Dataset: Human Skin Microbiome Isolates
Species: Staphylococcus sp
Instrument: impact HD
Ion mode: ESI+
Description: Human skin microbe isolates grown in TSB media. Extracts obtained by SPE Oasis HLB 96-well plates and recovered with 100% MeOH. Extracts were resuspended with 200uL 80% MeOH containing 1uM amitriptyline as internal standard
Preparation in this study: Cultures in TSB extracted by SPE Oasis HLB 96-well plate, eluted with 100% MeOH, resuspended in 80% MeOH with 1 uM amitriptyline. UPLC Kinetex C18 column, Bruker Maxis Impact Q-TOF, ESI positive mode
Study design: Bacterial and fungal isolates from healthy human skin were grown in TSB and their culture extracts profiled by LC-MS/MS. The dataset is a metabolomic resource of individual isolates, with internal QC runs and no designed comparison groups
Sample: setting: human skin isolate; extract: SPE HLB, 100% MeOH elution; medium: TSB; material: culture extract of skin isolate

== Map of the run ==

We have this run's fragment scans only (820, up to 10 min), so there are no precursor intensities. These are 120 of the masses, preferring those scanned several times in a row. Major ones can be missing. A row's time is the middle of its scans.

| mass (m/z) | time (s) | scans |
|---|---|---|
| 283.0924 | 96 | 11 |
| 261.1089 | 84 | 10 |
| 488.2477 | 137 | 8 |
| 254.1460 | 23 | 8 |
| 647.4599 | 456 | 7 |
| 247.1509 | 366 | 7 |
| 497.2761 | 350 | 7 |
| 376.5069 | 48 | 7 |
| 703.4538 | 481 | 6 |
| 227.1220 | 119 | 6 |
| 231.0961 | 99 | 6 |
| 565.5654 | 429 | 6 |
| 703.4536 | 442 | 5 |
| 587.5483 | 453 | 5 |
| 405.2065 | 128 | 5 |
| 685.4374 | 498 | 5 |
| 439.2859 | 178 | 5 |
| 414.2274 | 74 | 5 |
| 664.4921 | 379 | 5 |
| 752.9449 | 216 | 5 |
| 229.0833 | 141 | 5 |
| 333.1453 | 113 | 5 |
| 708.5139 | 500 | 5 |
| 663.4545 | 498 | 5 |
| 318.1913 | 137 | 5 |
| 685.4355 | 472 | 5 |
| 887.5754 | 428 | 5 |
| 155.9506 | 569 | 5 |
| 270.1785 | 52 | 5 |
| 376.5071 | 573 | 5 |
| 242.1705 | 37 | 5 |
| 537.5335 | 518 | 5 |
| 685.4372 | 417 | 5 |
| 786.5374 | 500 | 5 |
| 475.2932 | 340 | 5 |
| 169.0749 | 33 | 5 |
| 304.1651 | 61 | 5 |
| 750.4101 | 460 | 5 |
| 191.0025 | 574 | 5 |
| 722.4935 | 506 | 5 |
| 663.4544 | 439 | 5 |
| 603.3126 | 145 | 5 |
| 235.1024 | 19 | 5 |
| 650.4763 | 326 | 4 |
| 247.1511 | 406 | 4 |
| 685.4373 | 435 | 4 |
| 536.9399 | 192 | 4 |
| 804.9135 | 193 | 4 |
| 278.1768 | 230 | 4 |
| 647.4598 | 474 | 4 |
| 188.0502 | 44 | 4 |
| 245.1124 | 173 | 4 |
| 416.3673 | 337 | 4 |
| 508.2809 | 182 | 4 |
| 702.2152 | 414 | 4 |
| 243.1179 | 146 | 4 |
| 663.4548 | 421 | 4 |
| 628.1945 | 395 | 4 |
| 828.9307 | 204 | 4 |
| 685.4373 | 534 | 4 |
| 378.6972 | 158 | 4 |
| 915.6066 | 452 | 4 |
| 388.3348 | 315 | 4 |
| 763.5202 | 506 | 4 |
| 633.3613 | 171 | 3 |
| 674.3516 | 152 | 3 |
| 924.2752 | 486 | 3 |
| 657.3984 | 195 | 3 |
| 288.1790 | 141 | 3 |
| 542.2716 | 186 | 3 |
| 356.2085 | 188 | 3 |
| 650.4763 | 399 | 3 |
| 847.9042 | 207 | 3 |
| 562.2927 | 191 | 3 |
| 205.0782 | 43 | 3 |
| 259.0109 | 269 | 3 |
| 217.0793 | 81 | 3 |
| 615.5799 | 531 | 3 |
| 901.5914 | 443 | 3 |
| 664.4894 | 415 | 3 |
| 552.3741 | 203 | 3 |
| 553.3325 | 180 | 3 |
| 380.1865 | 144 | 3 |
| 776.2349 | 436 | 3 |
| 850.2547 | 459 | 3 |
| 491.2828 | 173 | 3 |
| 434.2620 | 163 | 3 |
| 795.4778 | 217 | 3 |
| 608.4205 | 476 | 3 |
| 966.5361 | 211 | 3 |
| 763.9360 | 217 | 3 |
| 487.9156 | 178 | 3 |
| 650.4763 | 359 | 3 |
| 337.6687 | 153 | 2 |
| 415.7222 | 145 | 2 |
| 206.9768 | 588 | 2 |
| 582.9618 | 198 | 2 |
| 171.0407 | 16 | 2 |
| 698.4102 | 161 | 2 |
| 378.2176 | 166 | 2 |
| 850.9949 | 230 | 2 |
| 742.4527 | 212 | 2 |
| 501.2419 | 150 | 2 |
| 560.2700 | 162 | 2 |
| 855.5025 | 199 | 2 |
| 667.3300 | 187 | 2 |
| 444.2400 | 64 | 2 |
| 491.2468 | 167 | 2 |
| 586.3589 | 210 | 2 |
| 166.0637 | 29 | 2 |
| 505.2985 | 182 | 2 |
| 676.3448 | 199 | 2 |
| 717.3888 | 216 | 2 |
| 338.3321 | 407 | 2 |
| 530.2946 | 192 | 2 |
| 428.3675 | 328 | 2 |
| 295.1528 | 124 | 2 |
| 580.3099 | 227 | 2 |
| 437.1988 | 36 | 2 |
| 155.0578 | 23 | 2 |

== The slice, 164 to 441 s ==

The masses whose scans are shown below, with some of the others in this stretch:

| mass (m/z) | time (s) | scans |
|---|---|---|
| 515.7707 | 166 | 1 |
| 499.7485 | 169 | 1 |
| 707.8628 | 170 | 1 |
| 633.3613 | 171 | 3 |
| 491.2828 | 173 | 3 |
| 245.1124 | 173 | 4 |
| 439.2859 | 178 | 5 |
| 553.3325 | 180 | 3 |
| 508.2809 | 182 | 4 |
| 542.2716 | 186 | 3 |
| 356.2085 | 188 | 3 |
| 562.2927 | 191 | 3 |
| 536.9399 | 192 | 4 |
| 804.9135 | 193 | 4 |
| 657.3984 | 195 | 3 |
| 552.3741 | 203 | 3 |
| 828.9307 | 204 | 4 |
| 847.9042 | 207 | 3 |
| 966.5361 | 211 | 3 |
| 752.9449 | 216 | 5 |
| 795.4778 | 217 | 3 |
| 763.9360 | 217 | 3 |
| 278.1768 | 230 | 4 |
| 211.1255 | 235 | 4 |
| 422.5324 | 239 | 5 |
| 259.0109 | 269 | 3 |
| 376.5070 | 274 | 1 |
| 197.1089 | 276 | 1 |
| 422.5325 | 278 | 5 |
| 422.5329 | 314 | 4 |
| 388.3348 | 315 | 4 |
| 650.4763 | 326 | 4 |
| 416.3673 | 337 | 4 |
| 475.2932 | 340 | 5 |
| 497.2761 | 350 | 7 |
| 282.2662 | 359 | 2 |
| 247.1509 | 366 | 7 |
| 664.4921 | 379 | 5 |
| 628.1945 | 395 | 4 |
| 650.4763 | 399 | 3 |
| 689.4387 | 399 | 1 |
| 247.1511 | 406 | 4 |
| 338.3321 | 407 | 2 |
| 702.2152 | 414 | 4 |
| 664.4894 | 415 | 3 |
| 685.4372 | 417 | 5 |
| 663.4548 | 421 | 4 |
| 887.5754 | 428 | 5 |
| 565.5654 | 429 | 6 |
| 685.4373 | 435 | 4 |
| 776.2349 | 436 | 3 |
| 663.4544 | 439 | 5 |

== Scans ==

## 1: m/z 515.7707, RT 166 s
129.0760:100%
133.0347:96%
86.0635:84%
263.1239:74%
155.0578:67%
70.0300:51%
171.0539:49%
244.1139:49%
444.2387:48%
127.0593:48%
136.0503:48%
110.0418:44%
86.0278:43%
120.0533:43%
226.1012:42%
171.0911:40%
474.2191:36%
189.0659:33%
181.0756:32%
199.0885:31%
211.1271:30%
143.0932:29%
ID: By mass alone: 171.0911 C11H11N2+, 143.0932 C5H11N4O+.

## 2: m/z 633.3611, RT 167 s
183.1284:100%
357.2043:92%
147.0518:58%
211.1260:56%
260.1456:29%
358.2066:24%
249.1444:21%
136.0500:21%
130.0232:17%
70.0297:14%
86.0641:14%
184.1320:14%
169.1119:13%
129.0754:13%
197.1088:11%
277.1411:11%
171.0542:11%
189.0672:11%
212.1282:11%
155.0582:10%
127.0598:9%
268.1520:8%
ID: By mass alone: 136.0500 C6H6N3O+.

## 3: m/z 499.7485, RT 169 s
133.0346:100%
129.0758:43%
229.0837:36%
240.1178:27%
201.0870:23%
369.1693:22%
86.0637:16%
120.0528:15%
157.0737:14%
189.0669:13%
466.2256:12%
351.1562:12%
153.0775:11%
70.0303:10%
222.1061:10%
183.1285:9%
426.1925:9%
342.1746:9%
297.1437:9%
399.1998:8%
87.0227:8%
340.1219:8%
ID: By mass alone: 153.0775 C6H9N4O+.

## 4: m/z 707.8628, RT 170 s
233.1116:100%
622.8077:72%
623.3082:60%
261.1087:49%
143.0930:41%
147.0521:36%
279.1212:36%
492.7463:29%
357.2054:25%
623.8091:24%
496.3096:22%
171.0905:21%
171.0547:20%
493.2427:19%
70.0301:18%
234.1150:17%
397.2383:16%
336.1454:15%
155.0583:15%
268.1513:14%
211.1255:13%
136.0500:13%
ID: By mass alone: 143.0930 C5H11N4O+, 136.0500 C6H6N3O+.

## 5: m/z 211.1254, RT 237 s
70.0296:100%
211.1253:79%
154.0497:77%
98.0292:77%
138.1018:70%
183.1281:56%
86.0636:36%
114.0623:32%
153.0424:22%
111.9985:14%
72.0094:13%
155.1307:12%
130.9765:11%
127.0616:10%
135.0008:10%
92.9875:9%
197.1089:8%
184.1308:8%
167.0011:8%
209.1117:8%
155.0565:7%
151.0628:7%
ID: Not annotated.

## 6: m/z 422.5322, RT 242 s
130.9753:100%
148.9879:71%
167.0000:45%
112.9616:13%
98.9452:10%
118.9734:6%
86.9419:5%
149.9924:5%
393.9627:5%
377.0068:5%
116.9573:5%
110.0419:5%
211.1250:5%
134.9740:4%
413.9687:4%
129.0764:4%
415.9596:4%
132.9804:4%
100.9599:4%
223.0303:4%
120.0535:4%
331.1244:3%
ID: Likely inorganic or metal-containing ion.

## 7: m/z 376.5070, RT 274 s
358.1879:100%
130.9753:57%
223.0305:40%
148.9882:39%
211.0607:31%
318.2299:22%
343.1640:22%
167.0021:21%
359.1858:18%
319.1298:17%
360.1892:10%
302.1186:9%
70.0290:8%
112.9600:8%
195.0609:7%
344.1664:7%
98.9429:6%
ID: Likely inorganic or metal-containing ion. This scan alone may not settle the call.

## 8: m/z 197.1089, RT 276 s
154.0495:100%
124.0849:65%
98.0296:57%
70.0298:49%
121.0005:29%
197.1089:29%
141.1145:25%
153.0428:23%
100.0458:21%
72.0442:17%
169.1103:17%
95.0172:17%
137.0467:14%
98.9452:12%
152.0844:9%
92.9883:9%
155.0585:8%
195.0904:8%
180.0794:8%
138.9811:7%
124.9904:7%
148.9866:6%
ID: Not annotated.

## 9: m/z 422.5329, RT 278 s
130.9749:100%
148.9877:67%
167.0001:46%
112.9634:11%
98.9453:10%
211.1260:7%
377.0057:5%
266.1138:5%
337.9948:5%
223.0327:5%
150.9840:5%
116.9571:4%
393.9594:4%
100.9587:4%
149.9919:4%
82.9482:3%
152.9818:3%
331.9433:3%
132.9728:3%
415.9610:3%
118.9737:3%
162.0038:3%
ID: Likely inorganic or metal-containing ion.

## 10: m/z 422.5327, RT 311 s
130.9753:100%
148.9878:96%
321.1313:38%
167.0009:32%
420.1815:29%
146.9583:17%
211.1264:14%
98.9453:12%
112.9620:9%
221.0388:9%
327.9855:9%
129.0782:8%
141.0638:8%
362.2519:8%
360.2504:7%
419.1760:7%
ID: Likely inorganic or metal-containing ion. This scan alone may not settle the call.

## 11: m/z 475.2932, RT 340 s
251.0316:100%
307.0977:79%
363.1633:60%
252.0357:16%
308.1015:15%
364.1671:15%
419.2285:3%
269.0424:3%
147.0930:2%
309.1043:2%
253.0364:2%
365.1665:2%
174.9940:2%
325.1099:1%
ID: Ion formula probably C26H35N8O+. Another ion of the same compound would help confirm this. Some main peaks are unassigned, so the spectrum may be mixed.

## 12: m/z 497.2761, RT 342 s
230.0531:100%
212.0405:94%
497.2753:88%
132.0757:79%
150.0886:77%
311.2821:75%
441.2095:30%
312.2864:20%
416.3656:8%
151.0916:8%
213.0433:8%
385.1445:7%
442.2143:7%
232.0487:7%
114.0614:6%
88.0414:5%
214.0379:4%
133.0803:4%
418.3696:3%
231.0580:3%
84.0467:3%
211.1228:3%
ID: Ion formula probably C26H34N8NaO+. This scan alone may not settle the call.

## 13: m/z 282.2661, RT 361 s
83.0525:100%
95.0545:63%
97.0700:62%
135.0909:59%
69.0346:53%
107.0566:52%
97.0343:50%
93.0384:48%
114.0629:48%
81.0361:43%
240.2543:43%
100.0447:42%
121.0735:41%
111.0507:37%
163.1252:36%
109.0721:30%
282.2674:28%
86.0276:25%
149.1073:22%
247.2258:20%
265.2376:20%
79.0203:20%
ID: Losses from the precursor: C2H2O to 240.2543.

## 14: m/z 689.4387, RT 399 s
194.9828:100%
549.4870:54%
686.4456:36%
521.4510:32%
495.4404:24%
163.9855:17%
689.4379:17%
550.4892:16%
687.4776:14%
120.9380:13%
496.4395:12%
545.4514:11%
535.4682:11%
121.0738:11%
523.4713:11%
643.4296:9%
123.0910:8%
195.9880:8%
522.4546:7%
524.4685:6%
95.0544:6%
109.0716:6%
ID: Ion formula probably C34H67NaO10P+. Another ion of the same compound would help confirm this.

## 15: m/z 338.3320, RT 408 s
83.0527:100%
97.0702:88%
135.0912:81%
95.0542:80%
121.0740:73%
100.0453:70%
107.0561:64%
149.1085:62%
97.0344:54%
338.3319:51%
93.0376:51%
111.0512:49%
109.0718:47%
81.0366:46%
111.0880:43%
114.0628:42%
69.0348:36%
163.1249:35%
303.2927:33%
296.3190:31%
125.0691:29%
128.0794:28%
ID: By mass alone: 135.0912 C8H11N2+.

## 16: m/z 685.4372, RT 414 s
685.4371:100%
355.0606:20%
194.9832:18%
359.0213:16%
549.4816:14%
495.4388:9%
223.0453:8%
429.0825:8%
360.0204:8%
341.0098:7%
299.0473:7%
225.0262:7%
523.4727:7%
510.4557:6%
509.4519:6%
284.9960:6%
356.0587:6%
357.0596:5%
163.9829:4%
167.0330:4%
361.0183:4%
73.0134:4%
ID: The ion is C42H63NaO4P+. Another ion of the same compound would help confirm this.

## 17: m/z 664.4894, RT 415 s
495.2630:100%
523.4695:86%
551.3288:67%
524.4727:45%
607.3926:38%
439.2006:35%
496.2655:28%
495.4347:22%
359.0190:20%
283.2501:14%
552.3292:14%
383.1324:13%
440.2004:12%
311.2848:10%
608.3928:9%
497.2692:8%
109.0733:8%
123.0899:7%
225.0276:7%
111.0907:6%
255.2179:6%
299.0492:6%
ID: Ion formula probably C35H71NO8P+. Some main peaks are unassigned, so the spectrum may be mixed.

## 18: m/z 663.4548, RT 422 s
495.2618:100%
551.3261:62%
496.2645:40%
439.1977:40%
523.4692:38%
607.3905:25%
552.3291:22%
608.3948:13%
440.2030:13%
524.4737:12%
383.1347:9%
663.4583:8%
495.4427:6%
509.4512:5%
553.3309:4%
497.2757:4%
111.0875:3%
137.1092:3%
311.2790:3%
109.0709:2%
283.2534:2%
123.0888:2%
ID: The ion is C42H64O4P+. This scan alone may not settle the call.

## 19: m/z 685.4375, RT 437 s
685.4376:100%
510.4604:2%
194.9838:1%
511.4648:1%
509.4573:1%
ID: Ion formula probably C37H67O7P2+. This scan alone may not settle the call.
Fragment ions:
- 509.4573 = C32H61O4+
- 685.4376 = precursor

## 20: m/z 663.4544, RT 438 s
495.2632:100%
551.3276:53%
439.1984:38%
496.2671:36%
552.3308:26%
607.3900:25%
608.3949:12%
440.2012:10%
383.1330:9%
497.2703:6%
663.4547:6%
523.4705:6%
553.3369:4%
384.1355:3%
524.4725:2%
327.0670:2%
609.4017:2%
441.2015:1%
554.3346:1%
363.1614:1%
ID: C42H63O4P, seen as [M+H]+. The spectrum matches Tris(2,4-di-tert-butylphenyl)phosphate, CC(C)(C)c1ccc(OP(=O)(Oc2ccc(C(C)(C)C)cc2C(C)(C)C)Oc2ccc(C(C)(C)C)cc2C(C)(C)C)c(C(C)(C)C)c1 (MSI level 2).
Fragment ions:
- 551.3276 = C34H48O4P+
- 607.3900 = C38H56O4P+ (loss of C4H8)
- 663.4547 = precursor

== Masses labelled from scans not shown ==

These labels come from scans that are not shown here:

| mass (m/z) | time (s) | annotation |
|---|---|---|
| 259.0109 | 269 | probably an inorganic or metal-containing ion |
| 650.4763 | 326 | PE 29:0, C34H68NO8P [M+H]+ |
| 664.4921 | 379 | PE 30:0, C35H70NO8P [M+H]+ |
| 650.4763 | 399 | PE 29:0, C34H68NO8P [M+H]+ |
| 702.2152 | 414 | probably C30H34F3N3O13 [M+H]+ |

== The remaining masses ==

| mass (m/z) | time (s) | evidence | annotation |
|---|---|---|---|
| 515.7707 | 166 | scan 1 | no label |
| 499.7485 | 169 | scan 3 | no label |
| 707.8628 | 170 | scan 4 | no label |
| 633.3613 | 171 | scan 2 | no label |
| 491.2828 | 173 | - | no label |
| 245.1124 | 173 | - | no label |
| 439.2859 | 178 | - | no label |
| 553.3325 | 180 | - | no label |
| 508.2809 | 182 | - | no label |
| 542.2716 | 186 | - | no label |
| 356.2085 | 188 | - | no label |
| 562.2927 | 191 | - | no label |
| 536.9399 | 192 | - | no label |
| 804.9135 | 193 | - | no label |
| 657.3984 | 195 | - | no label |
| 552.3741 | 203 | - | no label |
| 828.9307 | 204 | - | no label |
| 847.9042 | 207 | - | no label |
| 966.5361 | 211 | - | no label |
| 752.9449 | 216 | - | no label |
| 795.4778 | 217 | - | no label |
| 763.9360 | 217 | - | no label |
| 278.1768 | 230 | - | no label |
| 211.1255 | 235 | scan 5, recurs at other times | no label (perhaps background, or a peak's tail) |
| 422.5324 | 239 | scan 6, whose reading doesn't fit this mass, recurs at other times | no label (perhaps background, or a peak's tail) |
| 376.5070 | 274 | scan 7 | probably an inorganic or metal-containing ion |
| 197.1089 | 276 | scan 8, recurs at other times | no label (perhaps background, or a peak's tail) |
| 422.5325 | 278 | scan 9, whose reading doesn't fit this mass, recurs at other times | no label (perhaps background, or a peak's tail) |
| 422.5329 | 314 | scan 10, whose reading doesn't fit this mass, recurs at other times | no label (perhaps background, or a peak's tail) |
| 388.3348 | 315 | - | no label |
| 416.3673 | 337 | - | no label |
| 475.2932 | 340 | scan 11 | tentatively C26H35N8O+ (the spectrum may be mixed) |
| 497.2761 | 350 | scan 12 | tentatively C26H34N8NaO+ |
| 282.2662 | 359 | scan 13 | no label |
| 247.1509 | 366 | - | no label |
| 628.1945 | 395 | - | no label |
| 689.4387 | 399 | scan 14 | tentatively C34H67NaO10P+ |
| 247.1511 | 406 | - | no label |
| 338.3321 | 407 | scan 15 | no label |
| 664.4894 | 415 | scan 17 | tentatively C35H71NO8P+ (the spectrum may be mixed) |
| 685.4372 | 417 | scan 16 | probably C42H63NaO4P+ |
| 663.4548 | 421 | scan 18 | probably C42H64O4P+ |
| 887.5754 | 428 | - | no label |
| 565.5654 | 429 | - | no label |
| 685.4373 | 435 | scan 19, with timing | tentatively C37H67O7P2+, though it may just be [M+Na]+ of the molecule that gives 663.4544 (putatively Tris(2,4-di-tert-butylphenyl)phosphate), usually a lab contaminant |
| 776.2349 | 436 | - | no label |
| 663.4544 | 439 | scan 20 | putatively Tris(2,4-di-tert-butylphenyl)phosphate, C42H63O4P [M+H]+, usually a lab contaminant |